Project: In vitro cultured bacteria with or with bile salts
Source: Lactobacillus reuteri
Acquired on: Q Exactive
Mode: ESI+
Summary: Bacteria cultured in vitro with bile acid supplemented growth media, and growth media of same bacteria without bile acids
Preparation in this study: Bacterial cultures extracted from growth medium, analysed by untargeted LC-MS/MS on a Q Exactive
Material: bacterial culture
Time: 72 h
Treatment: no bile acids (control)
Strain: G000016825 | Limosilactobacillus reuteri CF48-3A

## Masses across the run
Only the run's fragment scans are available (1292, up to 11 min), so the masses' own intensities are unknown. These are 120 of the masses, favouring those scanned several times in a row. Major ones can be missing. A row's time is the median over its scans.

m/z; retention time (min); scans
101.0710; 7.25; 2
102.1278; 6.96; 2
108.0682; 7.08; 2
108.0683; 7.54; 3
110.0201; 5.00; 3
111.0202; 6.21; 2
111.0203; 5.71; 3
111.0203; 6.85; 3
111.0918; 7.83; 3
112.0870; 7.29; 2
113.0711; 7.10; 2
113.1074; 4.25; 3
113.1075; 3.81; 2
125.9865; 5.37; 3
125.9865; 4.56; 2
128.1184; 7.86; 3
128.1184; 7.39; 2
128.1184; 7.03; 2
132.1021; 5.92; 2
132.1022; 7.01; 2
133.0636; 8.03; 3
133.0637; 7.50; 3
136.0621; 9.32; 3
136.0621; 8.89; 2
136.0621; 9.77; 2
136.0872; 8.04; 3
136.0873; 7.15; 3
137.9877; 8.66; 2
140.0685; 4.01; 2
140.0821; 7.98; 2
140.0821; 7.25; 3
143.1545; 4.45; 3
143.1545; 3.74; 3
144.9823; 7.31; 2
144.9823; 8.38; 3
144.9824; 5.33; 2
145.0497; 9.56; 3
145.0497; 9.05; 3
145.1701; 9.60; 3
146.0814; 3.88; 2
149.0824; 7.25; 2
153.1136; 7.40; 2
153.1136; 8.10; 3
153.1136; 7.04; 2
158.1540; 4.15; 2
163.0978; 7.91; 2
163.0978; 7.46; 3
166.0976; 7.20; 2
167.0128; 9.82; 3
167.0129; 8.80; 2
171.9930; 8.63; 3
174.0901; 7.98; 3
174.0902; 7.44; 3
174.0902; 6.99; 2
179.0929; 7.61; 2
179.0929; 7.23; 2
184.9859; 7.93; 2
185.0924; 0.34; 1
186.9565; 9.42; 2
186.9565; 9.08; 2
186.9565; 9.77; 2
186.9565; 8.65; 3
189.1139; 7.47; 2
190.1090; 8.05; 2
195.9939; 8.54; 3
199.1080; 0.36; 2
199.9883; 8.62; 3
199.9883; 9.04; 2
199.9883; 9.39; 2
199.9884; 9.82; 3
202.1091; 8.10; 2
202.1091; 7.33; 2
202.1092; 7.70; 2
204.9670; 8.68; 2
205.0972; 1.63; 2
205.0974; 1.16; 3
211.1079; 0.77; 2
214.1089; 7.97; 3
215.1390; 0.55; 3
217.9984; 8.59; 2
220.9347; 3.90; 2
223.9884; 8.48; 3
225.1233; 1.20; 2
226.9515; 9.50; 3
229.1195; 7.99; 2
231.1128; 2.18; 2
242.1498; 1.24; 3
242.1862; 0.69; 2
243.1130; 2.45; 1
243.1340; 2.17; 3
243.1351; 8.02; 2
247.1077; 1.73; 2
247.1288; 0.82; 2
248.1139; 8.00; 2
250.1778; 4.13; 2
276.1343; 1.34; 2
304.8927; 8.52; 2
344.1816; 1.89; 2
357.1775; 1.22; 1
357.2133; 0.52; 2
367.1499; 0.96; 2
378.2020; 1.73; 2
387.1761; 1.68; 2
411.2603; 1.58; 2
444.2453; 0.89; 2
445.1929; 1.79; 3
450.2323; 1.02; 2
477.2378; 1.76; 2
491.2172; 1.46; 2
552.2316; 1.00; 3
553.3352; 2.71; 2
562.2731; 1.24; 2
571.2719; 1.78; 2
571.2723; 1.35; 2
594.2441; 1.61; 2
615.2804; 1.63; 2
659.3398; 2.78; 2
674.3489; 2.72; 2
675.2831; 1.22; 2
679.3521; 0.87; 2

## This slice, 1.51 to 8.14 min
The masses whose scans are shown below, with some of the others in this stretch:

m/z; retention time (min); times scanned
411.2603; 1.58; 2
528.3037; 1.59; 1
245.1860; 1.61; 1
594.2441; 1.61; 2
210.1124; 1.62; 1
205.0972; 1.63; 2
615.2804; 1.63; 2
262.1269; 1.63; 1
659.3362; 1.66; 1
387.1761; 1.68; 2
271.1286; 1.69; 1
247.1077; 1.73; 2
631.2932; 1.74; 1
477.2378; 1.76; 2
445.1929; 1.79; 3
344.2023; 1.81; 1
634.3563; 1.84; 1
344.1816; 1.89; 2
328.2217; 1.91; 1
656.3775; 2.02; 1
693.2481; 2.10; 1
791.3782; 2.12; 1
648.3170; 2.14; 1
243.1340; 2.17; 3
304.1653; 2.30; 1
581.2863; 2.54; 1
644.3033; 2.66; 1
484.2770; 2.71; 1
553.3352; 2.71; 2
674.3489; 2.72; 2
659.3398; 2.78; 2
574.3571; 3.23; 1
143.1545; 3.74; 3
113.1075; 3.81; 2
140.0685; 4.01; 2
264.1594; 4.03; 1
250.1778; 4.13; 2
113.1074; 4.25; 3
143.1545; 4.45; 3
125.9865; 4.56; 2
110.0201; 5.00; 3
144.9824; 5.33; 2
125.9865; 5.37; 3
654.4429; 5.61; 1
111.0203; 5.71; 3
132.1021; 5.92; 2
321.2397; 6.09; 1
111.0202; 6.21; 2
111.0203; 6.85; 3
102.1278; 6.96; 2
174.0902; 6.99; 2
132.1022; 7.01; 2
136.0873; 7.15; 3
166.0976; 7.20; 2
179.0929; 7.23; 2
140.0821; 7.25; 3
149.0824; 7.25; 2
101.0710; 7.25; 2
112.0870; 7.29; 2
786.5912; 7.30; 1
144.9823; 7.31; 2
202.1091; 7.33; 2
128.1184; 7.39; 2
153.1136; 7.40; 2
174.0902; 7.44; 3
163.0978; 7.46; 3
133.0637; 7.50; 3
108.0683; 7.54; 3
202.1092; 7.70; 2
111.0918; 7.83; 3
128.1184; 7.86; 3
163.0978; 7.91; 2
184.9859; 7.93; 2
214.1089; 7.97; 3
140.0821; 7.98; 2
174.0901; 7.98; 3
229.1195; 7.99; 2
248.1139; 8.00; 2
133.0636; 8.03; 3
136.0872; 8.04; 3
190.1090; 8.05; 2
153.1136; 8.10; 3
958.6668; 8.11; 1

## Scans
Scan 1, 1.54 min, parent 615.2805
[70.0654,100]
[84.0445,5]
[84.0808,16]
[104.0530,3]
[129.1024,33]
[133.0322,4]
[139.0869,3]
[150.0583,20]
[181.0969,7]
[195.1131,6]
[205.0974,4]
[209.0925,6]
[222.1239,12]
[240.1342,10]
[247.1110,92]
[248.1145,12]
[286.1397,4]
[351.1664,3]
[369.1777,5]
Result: Likely formula C26H42N6O9S ([M+H]+, ion C26H43N6O9S+). Likely class: Polypeptides.
Peak formulas, by exact mass:
- 70.0654 = C4H8N+
- 84.0445 = C4H6NO+
- 84.0808 = C5H10N+
- 129.1024 = C6H13N2O+
- 150.0583 = C5H12NO2S+
- 181.0969 = C9H13N2O2+
- 195.1131 = C10H15N2O2+
- 209.0925 = C10H13N2O3+
- 222.1239 = C11H16N3O2+
- 240.1342 = C11H18N3O3+
- 369.1777 = C16H25N4O6+
Candidates for C26H42N6O9S [M+H]+, with the chance of each:
- CSCCC(NC(=O)C1CCCN1C(=O)C(CCC(=O)O)NC(=O)C(CCCCN)NC(=O)C1CCC(=O)N1)C(=O)O (in silico), p=0.21
- none of these, p=0.79

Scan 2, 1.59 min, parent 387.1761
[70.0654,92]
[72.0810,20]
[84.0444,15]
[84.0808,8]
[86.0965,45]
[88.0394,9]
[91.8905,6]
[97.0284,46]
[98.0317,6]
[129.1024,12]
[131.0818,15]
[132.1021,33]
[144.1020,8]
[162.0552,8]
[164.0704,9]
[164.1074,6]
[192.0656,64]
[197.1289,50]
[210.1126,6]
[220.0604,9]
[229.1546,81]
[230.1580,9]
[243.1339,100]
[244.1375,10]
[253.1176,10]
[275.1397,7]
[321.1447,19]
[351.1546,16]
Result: Best formula C17H26N2O8 as [M+H]+; not identified further.
Peak formulas, by exact mass:
- 70.0654 = C4H8N+
- 72.0810 = C4H10N+
- 84.0444 = C4H6NO+
- 84.0808 = C5H10N+
- 86.0965 = C5H12N+
- 88.0394 = C3H6NO2+
- 97.0284 = C5H5O2+
- 129.1024 = C6H13N2O+
- 131.0818 = C5H11N2O2+
- 132.1021 = C6H14NO2+
- 144.1020 = C7H14NO2+
- 162.0552 = C9H8NO2+
- 164.0704 = C9H10NO2+
- 164.1074 = C10H14NO+
- 192.0656 = C10H10NO3+
- 197.1289 = C10H17N2O2+
- 210.1126 = C11H16NO3+
- 229.1546 = C11H21N2O3+
- 243.1339 = C11H19N2O4+
- 253.1176 = C12H17N2O4+
- 275.1397 = C15H19N2O3+
- 321.1447 = C16H21N2O5+
- 351.1546 = C17H23N2O6+ loss of 2 H2O

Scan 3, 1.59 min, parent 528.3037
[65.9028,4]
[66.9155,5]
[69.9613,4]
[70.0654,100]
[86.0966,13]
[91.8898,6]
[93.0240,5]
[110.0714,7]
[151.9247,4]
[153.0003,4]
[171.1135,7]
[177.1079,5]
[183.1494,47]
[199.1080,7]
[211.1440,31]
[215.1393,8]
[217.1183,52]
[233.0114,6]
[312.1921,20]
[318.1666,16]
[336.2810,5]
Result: Likely formula C24H41N5O8 ([M+H]+, ion C24H42N5O8+). Likely class: Polypeptides.
Peak formulas, by exact mass:
- 70.0654 = C4H8N+
- 86.0966 = C5H12N+
- 110.0714 = C5H8N3+
- 171.1135 = C8H15N2O2+
- 183.1494 = C10H19N2O+
- 199.1080 = C9H15N2O3+
- 211.1440 = C11H19N2O2+
- 215.1393 = C10H19N2O3+
- 217.1183 = C9H17N2O4+
- 312.1921 = C15H26N3O4+
- 318.1666 = C13H24N3O6+
Candidates for C24H41N5O8 [M+H]+, with the chance of each:
- CCC(C)C(NC(=O)C1CCCN1)C(=O)NC(C(=O)N1CCCC1C(=O)NC(C(=O)O)C(C)O)C(C)O (in silico), p=0.07
- CC(C)CC(NC(=O)C1CCCN1)C(=O)NC(C(=O)N1CCCC1C(=O)NC(C(=O)O)C(C)O)C(C)O (in silico), p=0.03
- none of these, p=0.90

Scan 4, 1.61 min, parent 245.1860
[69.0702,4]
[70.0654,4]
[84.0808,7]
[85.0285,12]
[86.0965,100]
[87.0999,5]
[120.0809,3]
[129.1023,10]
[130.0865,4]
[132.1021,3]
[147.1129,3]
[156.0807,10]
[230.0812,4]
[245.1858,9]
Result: Tentative: Leucylleucine (C12H24N2O3, [M+H]+), CC(C)CC(N)C(=O)NC(CC(C)C)C(=O)O, or a close isomer. The isomer H-Leu-Ile-OH (CCC(C)C(NC(=O)C(N)CC(C)C)C(=O)O) fits about as well.
Peak formulas, by exact mass:
- 70.0654 = C4H8N+
- 84.0808 = C5H10N+
- 86.0965 = C5H12N+
- 120.0809 = C8H10N+
- 129.1023 = C6H13N2O+
- 132.1021 = C6H14NO2+
- 245.1858 = precursor

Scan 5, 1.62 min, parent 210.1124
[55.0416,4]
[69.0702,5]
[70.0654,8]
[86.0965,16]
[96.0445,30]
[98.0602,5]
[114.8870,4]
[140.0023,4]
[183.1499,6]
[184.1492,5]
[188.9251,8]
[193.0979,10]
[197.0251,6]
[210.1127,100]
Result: Likely formula C11H15NO3 ([M+H]+, ion C11H16NO3+).
Peak formulas, by exact mass:
- 69.0702 = C5H9+
- 70.0654 = C4H8N+
- 86.0965 = C5H12N+
- 96.0445 = C5H6NO+
- 98.0602 = C5H8NO+
- 210.1127 = precursor

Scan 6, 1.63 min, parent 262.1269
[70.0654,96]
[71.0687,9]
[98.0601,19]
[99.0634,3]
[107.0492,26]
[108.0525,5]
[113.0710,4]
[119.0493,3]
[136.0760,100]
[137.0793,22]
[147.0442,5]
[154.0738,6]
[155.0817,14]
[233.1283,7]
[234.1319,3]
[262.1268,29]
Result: cyclo(tyrosyl-prolyl), O=C1NC(Cc2ccc(O)cc2)C(=O)N2CCCC12 or a close isomer (C14H16N2O3, [M+H]+). The selected precursor is its M+1 isotope peak.

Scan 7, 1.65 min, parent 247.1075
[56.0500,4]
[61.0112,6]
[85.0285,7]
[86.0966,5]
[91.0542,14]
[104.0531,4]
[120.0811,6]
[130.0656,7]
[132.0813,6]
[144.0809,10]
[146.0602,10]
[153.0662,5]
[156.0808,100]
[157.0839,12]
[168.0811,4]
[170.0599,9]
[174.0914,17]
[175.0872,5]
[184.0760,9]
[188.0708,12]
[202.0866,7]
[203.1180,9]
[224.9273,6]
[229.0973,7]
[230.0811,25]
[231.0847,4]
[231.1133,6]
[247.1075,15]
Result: Composition C13H15N2O3+; not identified further.
Peak formulas, by exact mass:
- 56.0500 = C3H6N+
- 85.0285 = C4H5O2+
- 91.0542 = C7H7+
- 120.0811 = C8H10N+
- 130.0656 = C9H8N+
- 132.0813 = C9H10N+
- 144.0809 = C10H10N+
- 146.0602 = C9H8NO+
- 153.0662 = C7H9N2O2+ loss of C6H6O
- 156.0808 = C11H10N+ loss of C2H5NO3
- 170.0599 = C11H8NO+ loss of C2H7NO2
- 174.0914 = C11H12NO+ loss of C2H3NO2
- 175.0872 = C10H11N2O+ loss of C3H4O2
- 184.0760 = C12H10NO+ loss of CH5NO2
- 188.0708 = C11H10NO2+ loss of C2H5NO
- 202.0866 = C12H12NO2+ loss of CH3NO
- 203.1180 = C12H15N2O+ loss of CO2
- 229.0973 = C13H13N2O2+ loss of H2O
- 230.0811 = C13H12NO3+ loss of NH3
- 247.1075 = precursor

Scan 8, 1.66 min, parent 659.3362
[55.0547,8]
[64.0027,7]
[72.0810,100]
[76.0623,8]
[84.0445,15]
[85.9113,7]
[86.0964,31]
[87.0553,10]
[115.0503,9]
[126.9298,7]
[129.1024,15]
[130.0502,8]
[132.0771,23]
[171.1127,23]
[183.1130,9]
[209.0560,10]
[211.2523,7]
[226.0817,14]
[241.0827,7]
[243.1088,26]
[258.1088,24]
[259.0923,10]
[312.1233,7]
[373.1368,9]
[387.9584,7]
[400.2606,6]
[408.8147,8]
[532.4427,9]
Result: Likely formula C27H46N8O11 ([M+H]+, ion C27H47N8O11+).
Peak formulas, by exact mass:
- 55.0547 = C4H7+
- 72.0810 = C4H10N+
- 84.0445 = C4H6NO+
- 86.0964 = C5H12N+
- 87.0553 = C3H7N2O+
- 115.0503 = C4H7N2O2+
- 129.1024 = C6H13N2O+
- 130.0502 = C5H8NO3+
- 132.0771 = C4H10N3O2+
- 171.1127 = C8H15N2O2+
- 183.1130 = C9H15N2O2+
- 209.0560 = C9H9N2O4+
- 226.0817 = C9H12N3O4+
- 243.1088 = C9H15N4O4+
- 258.1088 = C10H16N3O5+
- 259.0923 = C10H15N2O6+
- 312.1233 = C18H18NO4+
- 400.2606 = C23H34N3O3+

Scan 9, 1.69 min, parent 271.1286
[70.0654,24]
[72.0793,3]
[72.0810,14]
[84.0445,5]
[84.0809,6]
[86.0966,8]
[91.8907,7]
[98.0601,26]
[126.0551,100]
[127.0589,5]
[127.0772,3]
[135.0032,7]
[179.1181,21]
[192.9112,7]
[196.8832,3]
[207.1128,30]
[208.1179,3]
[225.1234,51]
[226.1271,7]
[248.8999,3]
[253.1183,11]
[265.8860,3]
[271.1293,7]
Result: Likely formula C12H18N2O5 ([M+H]+, ion C12H19N2O5+). Likely class: Carboxylic acids and derivatives.
Peak formulas, by exact mass:
- 70.0654 = C4H8N+
- 72.0810 = C4H10N+
- 84.0445 = C4H6NO+
- 84.0809 = C5H10N+
- 86.0966 = C5H12N+
- 98.0601 = C5H8NO+
- 126.0551 = C6H8NO2+
- 135.0032 = C2H3N2O5+
- 179.1181 = C10H15N2O+ loss of C2H4O4
- 207.1128 = C11H15N2O2+ loss of CH2O2 + H2O
- 225.1234 = C11H17N2O3+ loss of CH2O2
- 253.1183 = C12H17N2O4+ loss of H2O
- 271.1293 = precursor
Candidates for C12H18N2O5 [M+H]+, with the chance of each:
- CC(C)C(NC(=O)C1CCCC(C(=O)O)=N1)C(=O)O (in silico), p=0.17
- none of these, p=0.83

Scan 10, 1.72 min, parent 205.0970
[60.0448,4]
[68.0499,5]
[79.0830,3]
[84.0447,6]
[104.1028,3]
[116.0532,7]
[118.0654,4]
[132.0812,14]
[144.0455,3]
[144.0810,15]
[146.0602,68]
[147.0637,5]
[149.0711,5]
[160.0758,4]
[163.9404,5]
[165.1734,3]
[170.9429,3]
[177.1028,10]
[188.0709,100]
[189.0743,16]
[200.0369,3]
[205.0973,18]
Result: Likely Tryptophan, NC(Cc1c[nH]c2ccccc12)C(=O)O (C11H12N2O2, [M+H]+). Likely class: Indoles and derivatives.
Peak formulas, by exact mass:
- 60.0448 = C2H6NO+
- 68.0499 = C4H6N+
- 84.0447 = C4H6NO+
- 118.0654 = C8H8N+ (*c1c[nH]c2ccccc12)
- 132.0812 = C9H10N+ (*Cc1c[nH]c2ccccc12)
- 144.0810 = C10H10N+ loss of CH3NO2
- 146.0602 = C9H8NO+ loss of C2H5NO
- 149.0711 = C8H9N2O+ loss of C3H4O
- 177.1028 = C10H13N2O+ loss of CO
- 188.0709 = C11H10NO2+ loss of NH3
- 205.0973 = precursor
Candidates for C11H12N2O2 [M+H]+, with the chance of each:
- Tryptophan, NC(Cc1c[nH]c2ccccc12)C(=O)O, p=0.82
- none of these, p=0.18

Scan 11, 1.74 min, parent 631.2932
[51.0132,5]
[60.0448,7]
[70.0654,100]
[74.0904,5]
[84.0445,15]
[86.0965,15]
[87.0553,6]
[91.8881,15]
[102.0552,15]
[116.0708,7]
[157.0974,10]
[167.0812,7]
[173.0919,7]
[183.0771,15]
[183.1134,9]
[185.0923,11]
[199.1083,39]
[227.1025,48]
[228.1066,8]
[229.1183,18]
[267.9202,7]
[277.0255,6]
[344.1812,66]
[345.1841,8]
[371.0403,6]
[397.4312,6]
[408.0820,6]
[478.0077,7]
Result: Likely formula C26H42N6O12 ([M+H]+, ion C26H43N6O12+).
Peak formulas, by exact mass:
- 60.0448 = C2H6NO+
- 70.0654 = C4H8N+
- 84.0445 = C4H6NO+
- 86.0965 = C5H12N+
- 87.0553 = C3H7N2O+
- 102.0552 = C4H8NO2+
- 116.0708 = C5H10NO2+
- 157.0974 = C7H13N2O2+
- 167.0812 = C8H11N2O2+
- 173.0919 = C7H13N2O3+
- 183.0771 = C8H11N2O3+
- 183.1134 = C9H15N2O2+
- 185.0923 = C8H13N2O3+
- 199.1083 = C9H15N2O3+
- 227.1025 = C10H15N2O4+
- 229.1183 = C10H17N2O4+
- 344.1812 = C15H26N3O6+

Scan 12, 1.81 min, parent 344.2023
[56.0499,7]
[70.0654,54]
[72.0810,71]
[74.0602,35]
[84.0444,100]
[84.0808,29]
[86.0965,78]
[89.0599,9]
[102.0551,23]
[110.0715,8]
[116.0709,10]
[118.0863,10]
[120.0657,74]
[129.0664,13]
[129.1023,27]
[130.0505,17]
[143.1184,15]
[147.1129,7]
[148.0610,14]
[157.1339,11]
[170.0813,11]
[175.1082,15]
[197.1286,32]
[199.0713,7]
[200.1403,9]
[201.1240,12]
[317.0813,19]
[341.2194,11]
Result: By mass alone: 170.0813 C8H12NO3+, 157.1339 C8H17N2O+, 147.1129 C6H15N2O2+, 143.1184 C7H15N2O+, 129.1023 C6H13N2O+, 129.0664 C5H9N2O2+, 120.0657 C4H10NO3+, 118.0863 C5H12NO2+, 116.0709 C5H10NO2+, 110.0715 C5H8N3+, 102.0551 C4H8NO2+, 89.0599 C4H9O2+, 86.0965 C5H12N+, 84.0808 C5H10N+, 84.0444 C4H6NO+, 74.0602 C3H8NO+, 72.0810 C4H10N+, 70.0654 C4H8N+, 56.0499 C3H6N+.

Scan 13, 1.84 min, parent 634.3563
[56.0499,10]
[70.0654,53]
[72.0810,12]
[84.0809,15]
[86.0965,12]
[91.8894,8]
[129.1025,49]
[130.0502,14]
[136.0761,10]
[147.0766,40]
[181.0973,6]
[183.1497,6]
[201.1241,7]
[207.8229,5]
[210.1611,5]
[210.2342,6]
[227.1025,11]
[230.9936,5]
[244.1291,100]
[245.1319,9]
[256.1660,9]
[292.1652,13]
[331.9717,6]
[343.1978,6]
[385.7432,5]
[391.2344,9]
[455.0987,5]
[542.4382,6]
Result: Likely formula C30H47N7O8 ([M+H]+, ion C30H48N7O8+).
Peak formulas, by exact mass:
- 56.0499 = C3H6N+
- 70.0654 = C4H8N+
- 72.0810 = C4H10N+
- 84.0809 = C5H10N+
- 86.0965 = C5H12N+
- 129.1025 = C6H13N2O+
- 130.0502 = C5H8NO3+
- 136.0761 = C8H10NO+
- 147.0766 = C5H11N2O3+
- 181.0973 = C9H13N2O2+
- 183.1497 = C10H19N2O+
- 201.1241 = C9H17N2O3+
- 210.1611 = C11H20N3O+
- 227.1025 = C10H15N2O4+
- 244.1291 = C10H18N3O4+
- 256.1660 = C12H22N3O3+
- 292.1652 = C15H22N3O3+
- 343.1978 = C15H27N4O5+
- 391.2344 = C20H31N4O4+
Candidates for C30H47N7O8 [M+H]+, with the chance of each:
- CC(C)C(NC(=O)C(CCCCN)NC(=O)C(N)Cc1ccc(O)cc1)C(=O)N1CCCC1C(=O)NC(CCC(N)=O)C(=O)O (in silico), p=0.21
- CC(C)C(NC(=O)C(Cc1ccc(O)cc1)NC(=O)C(N)CCCCN)C(=O)N1CCCC1C(=O)NC(CCC(N)=O)C(=O)O (in silico), p=0.04
- none of these, p=0.75

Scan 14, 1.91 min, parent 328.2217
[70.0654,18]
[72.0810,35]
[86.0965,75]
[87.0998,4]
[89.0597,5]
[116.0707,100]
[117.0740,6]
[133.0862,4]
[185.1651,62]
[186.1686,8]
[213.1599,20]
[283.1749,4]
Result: Likely formula C16H29N3O4 ([M+H]+, ion C16H30N3O4+).
Peak formulas, by exact mass:
- 70.0654 = C4H8N+
- 72.0810 = C4H10N+
- 86.0965 = C5H12N+
- 116.0707 = C5H10NO2+
- 185.1651 = C10H21N2O+
- 213.1599 = C11H21N2O2+
Candidates for C16H29N3O4 [M+H]+, with the chance of each:
- Ile-Val-Pro, CCC(C)C(N)C(=O)NC(C(=O)N1CCCC1C(=O)O)C(C)C, p=0.10
- Val-Ile-Pro, CCC(C)C(NC(=O)C(N)C(C)C)C(=O)N1CCCC1C(=O)O, p=0.08
- Leu-Val-Pro, CC(C)CC(N)C(=O)NC(C(=O)N1CCCC1C(=O)O)C(C)C, p=0.06
- Val-Leu-Pro, CC(C)CC(NC(=O)C(N)C(C)C)C(=O)N1CCCC1C(=O)O, p=0.04
- none of these, p=0.72

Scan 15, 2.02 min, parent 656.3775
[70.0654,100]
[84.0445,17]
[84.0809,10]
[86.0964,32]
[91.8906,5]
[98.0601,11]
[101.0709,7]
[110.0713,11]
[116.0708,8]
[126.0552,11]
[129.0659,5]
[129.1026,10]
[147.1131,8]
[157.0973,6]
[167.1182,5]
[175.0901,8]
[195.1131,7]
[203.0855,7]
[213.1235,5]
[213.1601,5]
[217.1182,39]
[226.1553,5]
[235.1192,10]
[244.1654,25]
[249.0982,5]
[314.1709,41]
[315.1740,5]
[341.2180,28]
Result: By mass alone: 157.0973 C7H13N2O2+, 147.1131 C6H15N2O2+, 129.1026 C6H13N2O+, 129.0659 C5H9N2O2+, 126.0552 C6H8NO2+, 116.0708 C5H10NO2+, 110.0713 C5H8N3+, 101.0709 C4H9N2O+, 98.0601 C5H8NO+, 86.0964 C5H12N+, 84.0809 C5H10N+, 84.0445 C4H6NO+, 70.0654 C4H8N+.

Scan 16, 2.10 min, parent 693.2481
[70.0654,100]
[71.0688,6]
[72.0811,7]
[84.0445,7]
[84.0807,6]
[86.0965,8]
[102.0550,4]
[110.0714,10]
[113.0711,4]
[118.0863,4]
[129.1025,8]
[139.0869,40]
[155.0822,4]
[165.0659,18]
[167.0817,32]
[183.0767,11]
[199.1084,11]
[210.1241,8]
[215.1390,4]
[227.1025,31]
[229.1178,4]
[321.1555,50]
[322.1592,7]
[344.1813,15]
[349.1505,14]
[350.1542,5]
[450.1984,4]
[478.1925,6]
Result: Ion formula probably C26H42N6O14P+.
Peak formulas, by exact mass:
- 70.0654 = C4H8N+
- 72.0811 = C4H10N+
- 84.0445 = C4H6NO+
- 84.0807 = C5H10N+
- 86.0965 = C5H12N+
- 102.0550 = C4H8NO2+
- 110.0714 = C5H8N3+
- 118.0863 = C5H12NO2+
- 129.1025 = C6H13N2O+
- 139.0869 = C7H11N2O+
- 167.0817 = C8H11N2O2+
- 183.0767 = C8H11N2O3+
- 199.1084 = C9H15N2O3+
- 210.1241 = C10H16N3O2+
- 344.1813 = C15H26N3O6+

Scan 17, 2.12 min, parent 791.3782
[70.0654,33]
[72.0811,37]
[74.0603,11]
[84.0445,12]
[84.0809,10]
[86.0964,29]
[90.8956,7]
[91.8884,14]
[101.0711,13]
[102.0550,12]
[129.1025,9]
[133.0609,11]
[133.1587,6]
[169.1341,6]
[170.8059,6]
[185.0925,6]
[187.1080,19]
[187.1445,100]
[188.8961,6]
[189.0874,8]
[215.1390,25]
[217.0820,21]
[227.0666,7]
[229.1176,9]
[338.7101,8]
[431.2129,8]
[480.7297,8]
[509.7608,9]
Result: Likely formula C32H54N8O15 ([M+H]+, ion C32H55N8O15+). Likely class: Carboxylic acids and derivatives.
Peak formulas, by exact mass:
- 70.0654 = C4H8N+
- 72.0811 = C4H10N+
- 74.0603 = C3H8NO+
- 84.0445 = C4H6NO+
- 84.0809 = C5H10N+
- 86.0964 = C5H12N+
- 101.0711 = C4H9N2O+
- 102.0550 = C4H8NO2+
- 129.1025 = C6H13N2O+
- 133.0609 = C4H9N2O3+
- 169.1341 = C9H17N2O+
- 185.0925 = C8H13N2O3+
- 187.1080 = C8H15N2O3+
- 187.1445 = C9H19N2O2+
- 189.0874 = C7H13N2O4+
- 215.1390 = C10H19N2O3+
- 217.0820 = C8H13N2O5+
- 227.0666 = C9H11N2O5+
- 229.1176 = C10H17N2O4+

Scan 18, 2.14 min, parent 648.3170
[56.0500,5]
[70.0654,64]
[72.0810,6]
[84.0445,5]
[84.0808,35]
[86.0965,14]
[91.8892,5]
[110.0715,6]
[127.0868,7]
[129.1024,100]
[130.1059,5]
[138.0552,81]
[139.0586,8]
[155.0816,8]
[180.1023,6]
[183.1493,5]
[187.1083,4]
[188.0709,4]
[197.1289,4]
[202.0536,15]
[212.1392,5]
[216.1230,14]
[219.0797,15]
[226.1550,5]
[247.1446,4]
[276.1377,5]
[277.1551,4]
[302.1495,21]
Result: Ion formula probably C30H46N7O7S+. Likely class: Polypeptides.
Peak formulas, by exact mass:
- 56.0500 = C3H6N+
- 70.0654 = C4H8N+
- 72.0810 = C4H10N+
- 84.0445 = C4H6NO+
- 84.0808 = C5H10N+
- 86.0965 = C5H12N+
- 110.0715 = C5H8N3+
- 127.0868 = C6H11N2O+
- 129.1024 = C6H13N2O+
- 138.0552 = C7H8NO2+
- 155.0816 = C7H11N2O2+
- 183.1493 = C10H19N2O+
- 187.1083 = C8H15N2O3+
- 197.1289 = C10H17N2O2+
- 202.0536 = C8H12NO3S+
- 212.1392 = C10H18N3O2+
- 216.1230 = C10H18NO4+
- 226.1550 = C11H20N3O2+
- 247.1446 = C14H19N2O2+
- 277.1551 = C15H21N2O3+

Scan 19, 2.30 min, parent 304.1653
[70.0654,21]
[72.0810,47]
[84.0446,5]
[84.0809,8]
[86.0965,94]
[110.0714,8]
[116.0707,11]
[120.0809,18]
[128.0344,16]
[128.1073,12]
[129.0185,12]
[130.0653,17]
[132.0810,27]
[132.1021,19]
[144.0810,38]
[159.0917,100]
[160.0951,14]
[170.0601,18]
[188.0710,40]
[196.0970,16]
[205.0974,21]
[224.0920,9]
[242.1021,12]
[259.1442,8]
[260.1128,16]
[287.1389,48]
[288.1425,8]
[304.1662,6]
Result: Likely Val-trp, CC(C)C(N)C(=O)NC(Cc1c[nH]c2ccccc12)C(=O)O or a close isomer (C16H21N3O3, [M+H]+).
Peak formulas, by exact mass:
- 70.0654 = C4H8N+
- 72.0810 = C4H10N+
- 84.0446 = C4H6NO+
- 84.0809 = C5H10N+
- 86.0965 = C5H12N+
- 110.0714 = C5H8N3+
- 116.0707 = C5H10NO2+
- 120.0809 = C8H10N+
- 128.0344 = C5H6NO3+
- 128.1073 = C7H14NO+
- 130.0653 = C9H8N+
- 132.0810 = C9H10N+
- 132.1021 = C6H14NO2+
- 144.0810 = C10H10N+
- 159.0917 = C10H11N2+
- 170.0601 = C11H8NO+
- 188.0710 = C11H10NO2+
- 196.0970 = C10H14NO3+
- 205.0974 = C11H13N2O2+ loss of C5H9NO
- 259.1442 = C15H19N2O2+ loss of CH3NO
- 287.1389 = C16H19N2O3+ loss of NH3
- 304.1662 = precursor

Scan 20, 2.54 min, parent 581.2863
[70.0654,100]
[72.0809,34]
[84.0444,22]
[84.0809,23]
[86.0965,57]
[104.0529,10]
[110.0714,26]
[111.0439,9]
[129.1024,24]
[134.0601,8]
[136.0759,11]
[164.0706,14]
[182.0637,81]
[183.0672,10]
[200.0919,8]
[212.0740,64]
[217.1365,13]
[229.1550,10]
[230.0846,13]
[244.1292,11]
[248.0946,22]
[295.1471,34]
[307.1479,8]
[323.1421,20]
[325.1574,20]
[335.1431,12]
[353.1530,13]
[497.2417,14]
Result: By mass alone: 136.0759 C8H10NO+, 129.1024 C6H13N2O+, 111.0439 C6H7O2+, 110.0714 C5H8N3+, 86.0965 C5H12N+, 84.0809 C5H10N+, 84.0444 C4H6NO+, 72.0809 C4H10N+, 70.0654 C4H8N+.

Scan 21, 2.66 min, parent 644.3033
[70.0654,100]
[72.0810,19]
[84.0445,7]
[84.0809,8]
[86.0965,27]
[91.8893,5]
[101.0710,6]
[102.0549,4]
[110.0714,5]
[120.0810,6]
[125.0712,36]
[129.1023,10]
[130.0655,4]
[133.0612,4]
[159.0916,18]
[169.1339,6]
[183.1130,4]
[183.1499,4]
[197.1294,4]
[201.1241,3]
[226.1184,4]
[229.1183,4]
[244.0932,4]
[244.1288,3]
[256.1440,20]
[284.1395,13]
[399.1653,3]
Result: Likely formula C30H41N7O9 ([M+H]+, ion C30H42N7O9+).
Peak formulas, by exact mass:
- 70.0654 = C4H8N+
- 72.0810 = C4H10N+
- 84.0445 = C4H6NO+
- 84.0809 = C5H10N+
- 86.0965 = C5H12N+
- 101.0710 = C4H9N2O+
- 102.0549 = C4H8NO2+
- 110.0714 = C5H8N3+
- 120.0810 = C8H10N+
- 125.0712 = C6H9N2O+
- 129.1023 = C6H13N2O+
- 133.0612 = C4H9N2O3+
- 159.0916 = C10H11N2+
- 169.1339 = C9H17N2O+
- 183.1130 = C9H15N2O2+
- 197.1294 = C10H17N2O2+
- 226.1184 = C10H16N3O3+
- 229.1183 = C10H17N2O4+
- 256.1440 = C15H18N3O+
- 284.1395 = C16H18N3O2+
Candidates for C30H41N7O9 [M+H]+, with the chance of each:
- CC(C)C(NC(=O)C(CCC(N)=O)NC(=O)C(CC(=O)O)NC(=O)C(Cc1c[nH]c2ccccc12)NC(=O)C1CCCN1)C(=O)O (in silico), p=0.19
- none of these, p=0.81

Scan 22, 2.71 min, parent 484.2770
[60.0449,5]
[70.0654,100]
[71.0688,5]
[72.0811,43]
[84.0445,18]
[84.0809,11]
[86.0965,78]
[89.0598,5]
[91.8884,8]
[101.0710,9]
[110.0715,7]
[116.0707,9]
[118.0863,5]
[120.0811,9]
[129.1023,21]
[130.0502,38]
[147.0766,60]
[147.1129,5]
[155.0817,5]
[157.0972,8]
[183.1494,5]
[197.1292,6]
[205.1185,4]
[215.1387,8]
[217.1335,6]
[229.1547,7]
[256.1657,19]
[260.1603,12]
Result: Likely formula C22H37N5O7 ([M+H]+, ion C22H38N5O7+).
Peak formulas, by exact mass:
- 60.0449 = C2H6NO+
- 70.0654 = C4H8N+
- 72.0811 = C4H10N+
- 84.0445 = C4H6NO+
- 84.0809 = C5H10N+
- 86.0965 = C5H12N+
- 89.0598 = C4H9O2+
- 101.0710 = C4H9N2O+
- 110.0715 = C5H8N3+
- 116.0707 = C5H10NO2+
- 118.0863 = C5H12NO2+
- 120.0811 = C8H10N+
- 129.1023 = C6H13N2O+
- 130.0502 = C5H8NO3+
- 147.0766 = C5H11N2O3+
- 147.1129 = C6H15N2O2+
- 155.0817 = C7H11N2O2+
- 157.0972 = C7H13N2O2+
- 183.1494 = C10H19N2O+
- 197.1292 = C10H17N2O2+
- 205.1185 = C8H17N2O4+
- 215.1387 = C10H19N2O3+
- 217.1335 = C13H17N2O+
- 229.1547 = C11H21N2O3+
- 256.1657 = C12H22N3O3+
- 260.1603 = C11H22N3O4+

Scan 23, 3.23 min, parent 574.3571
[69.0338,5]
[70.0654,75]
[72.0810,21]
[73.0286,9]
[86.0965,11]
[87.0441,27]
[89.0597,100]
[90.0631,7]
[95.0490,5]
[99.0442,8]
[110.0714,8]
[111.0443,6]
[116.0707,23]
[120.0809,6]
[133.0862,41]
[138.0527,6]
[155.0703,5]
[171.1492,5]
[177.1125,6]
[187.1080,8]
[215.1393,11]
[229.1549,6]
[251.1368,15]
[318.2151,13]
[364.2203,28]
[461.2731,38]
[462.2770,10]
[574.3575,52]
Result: Likely formula C28H49N5O6 ([M+Na]+, ion C28H49N5NaO6+). Another ion of the same compound would help confirm this.
Peak formulas, by exact mass:
- 69.0338 = C4H5O+
- 70.0654 = C4H8N+
- 72.0810 = C4H10N+
- 73.0286 = C3H5O2+
- 86.0965 = C5H12N+
- 87.0441 = C4H7O2+
- 95.0490 = C6H7O+
- 99.0442 = C5H7O2+
- 110.0714 = C5H8N3+
- 111.0443 = C6H7O2+
- 116.0707 = C5H10NO2+
- 120.0809 = C8H10N+
- 138.0527 = C5H9NNaO2+
- 155.0703 = C8H11O3+
- 171.1492 = C9H19N2O+
- 187.1080 = C8H15N2O3+
- 215.1393 = C10H19N2O3+
- 229.1549 = C11H21N2O3+
- 251.1368 = C11H20N2NaO3+
- 318.2151 = C16H29N3NaO2+
- 461.2731 = C22H38N4NaO5+
- 574.3575 = precursor

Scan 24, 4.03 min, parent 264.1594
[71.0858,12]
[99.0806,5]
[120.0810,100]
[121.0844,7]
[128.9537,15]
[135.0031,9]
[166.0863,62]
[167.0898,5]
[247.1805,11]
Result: [M+H]+ of C15H21NO3; best candidate, uncertain: Phe-C6:0, CCCCCC(=O)NC(Cc1ccccc1)C(=O)O. Likely class: Carboxylic acids and derivatives.
Peak formulas, by exact mass:
- 71.0858 = C5H11+
- 99.0806 = C6H11O+
- 120.0810 = C8H10N+
- 166.0863 = C9H12NO2+ loss of C6H10O
Candidates for C15H21NO3 [M+H]+, with the chance of each:
- Phe-C6:0, CCCCCC(=O)NC(Cc1ccccc1)C(=O)O, p=0.63
- 2-(4-methylpentanoylamino)-3-phenylpropanoic acid, CC(C)CCC(=O)NC(Cc1ccccc1)C(=O)O, p=0.07
- none of these, p=0.30

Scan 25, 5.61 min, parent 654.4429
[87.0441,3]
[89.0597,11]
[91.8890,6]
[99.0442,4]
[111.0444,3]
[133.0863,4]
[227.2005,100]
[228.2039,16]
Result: Likely formula C32H60O12 ([M+NH4]+, ion C32H64NO12+).
Peak formulas, by exact mass:
- 89.0597 = C4H9O2+
- 99.0442 = C5H7O2+
- 133.0863 = C6H13O3+
- 227.2005 = C14H27O2+
Candidates for C32H60O12 [M+NH4]+, with the chance of each:
- CCCCCCCCCCCC(=O)OCCOCCOCCOCCOCCOCCOCCOC(=O)CCCCC(=O)O, p=0.10
- CCCCCCCCCCCC(=O)OCCOCCOCCOCCOCCOCCOCCOC1COC2C(O)COC12 (in silico), p=0.03
- none of these, p=0.87

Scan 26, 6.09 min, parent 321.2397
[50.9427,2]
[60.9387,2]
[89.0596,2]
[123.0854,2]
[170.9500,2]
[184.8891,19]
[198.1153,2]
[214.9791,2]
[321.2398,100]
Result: Composition C18H34NaO3+; not identified further. Another ion of the same compound would help confirm this.

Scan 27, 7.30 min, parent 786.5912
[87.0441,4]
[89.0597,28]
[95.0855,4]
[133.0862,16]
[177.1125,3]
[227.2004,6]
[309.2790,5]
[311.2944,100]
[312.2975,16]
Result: Tentatively CCCCCCCCCCCCCCCCCC(=O)OCCOCCOCCOCCOCCOCCOCCOCCOCCOCCOCCO or a related isomer (C40H80O13, [M+NH4]+).
Peak formulas, by exact mass:
- 89.0597 = C4H9O2+
- 133.0862 = C6H13O3+
- 227.2004 = C14H27O2+
- 309.2790 = C20H37O2+
- 311.2944 = C20H39O2+

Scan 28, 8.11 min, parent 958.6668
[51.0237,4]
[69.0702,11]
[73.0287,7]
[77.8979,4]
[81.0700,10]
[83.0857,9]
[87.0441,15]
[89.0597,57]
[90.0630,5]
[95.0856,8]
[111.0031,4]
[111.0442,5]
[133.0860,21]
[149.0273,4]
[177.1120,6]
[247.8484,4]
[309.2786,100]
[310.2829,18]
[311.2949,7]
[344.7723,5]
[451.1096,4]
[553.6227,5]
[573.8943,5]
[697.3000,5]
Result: By mass alone: 133.0860 C6H13O3+, 111.0442 C6H7O2+, 95.0856 C7H11+, 89.0597 C4H9O2+, 87.0441 C4H7O2+, 83.0857 C6H11+, 81.0700 C6H9+, 73.0287 C3H5O2+, 69.0702 C5H9+.

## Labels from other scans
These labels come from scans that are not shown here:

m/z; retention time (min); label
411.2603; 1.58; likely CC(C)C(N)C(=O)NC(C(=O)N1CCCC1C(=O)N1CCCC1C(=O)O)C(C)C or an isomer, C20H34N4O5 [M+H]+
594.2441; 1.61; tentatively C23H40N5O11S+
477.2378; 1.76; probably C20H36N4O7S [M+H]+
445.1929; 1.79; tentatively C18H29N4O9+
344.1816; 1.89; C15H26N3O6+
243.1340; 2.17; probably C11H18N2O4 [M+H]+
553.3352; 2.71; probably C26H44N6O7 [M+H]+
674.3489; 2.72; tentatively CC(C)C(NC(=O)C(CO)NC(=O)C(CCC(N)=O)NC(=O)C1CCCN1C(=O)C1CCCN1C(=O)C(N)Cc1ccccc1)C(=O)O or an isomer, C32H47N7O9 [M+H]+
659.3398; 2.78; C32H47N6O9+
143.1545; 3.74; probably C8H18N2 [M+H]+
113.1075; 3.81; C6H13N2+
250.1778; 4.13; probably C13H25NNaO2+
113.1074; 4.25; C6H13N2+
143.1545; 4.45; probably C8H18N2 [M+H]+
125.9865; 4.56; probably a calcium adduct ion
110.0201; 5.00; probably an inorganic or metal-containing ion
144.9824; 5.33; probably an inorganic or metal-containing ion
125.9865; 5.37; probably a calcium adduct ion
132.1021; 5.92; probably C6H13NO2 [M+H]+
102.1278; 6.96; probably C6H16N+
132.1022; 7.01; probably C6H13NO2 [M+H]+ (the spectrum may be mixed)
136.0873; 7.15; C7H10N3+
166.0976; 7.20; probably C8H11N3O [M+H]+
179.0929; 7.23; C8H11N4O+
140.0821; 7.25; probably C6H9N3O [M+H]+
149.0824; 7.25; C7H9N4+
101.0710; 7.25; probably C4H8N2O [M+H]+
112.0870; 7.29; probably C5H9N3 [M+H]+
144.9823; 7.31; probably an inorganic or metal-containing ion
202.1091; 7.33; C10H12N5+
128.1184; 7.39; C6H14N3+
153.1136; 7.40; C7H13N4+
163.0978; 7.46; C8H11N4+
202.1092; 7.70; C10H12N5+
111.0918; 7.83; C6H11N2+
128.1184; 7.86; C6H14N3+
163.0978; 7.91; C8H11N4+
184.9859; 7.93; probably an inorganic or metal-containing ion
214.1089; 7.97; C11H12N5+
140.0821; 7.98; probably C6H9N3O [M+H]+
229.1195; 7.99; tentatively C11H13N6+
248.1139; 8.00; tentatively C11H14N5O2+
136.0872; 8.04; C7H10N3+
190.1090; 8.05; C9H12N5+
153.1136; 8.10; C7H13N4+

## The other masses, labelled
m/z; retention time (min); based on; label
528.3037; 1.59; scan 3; probably C24H41N5O8 [M+H]+
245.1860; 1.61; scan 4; tentatively Leucylleucine or an isomer, C12H24N2O3 [M+H]+
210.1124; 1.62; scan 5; probably C11H15NO3 [M+H]+
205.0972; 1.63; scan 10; likely Tryptophan, C11H12N2O2 [M+H]+
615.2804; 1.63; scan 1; probably C26H42N6O9S [M+H]+
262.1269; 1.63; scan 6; perhaps an isotope peak of C14H17N2O3+
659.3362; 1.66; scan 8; probably C27H46N8O11 [M+H]+
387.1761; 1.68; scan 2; probably C17H26N2O8 [M+H]+
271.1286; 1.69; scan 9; probably C12H18N2O5 [M+H]+
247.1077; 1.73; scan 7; C13H15N2O3+
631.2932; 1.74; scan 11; probably C26H42N6O12 [M+H]+
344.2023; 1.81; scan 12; not assigned
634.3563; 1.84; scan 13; probably C30H47N7O8 [M+H]+
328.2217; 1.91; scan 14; probably C16H29N3O4 [M+H]+
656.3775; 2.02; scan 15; not assigned
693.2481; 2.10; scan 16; tentatively C26H42N6O14P+
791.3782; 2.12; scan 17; probably C32H54N8O15 [M+H]+
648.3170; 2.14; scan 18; tentatively C30H46N7O7S+
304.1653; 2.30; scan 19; likely Val-trp or an isomer, C16H21N3O3 [M+H]+
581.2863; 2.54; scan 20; not assigned
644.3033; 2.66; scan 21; probably C30H41N7O9 [M+H]+
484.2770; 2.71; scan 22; probably C22H37N5O7 [M+H]+
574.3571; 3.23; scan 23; probably C28H49N5O6 [M+Na]+
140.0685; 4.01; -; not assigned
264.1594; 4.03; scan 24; tentatively Phe-C6:0, C15H21NO3 [M+H]+
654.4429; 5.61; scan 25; probably C32H60O12 [M+NH4]+
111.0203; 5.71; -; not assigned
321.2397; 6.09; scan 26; probably C18H34NaO3+
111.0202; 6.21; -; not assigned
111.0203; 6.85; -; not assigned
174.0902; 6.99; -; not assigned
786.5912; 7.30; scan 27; tentatively CCCCCCCCCCCCCCCCCC(=O)OCCOCCOCCOCCOCCOCCOCCOCCOCCOCCOCCO or an isomer, C40H80O13 [M+NH4]+, usually a lab contaminant
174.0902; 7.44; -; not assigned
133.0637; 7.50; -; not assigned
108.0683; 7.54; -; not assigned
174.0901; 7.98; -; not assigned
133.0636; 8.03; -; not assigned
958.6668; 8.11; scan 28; not assigned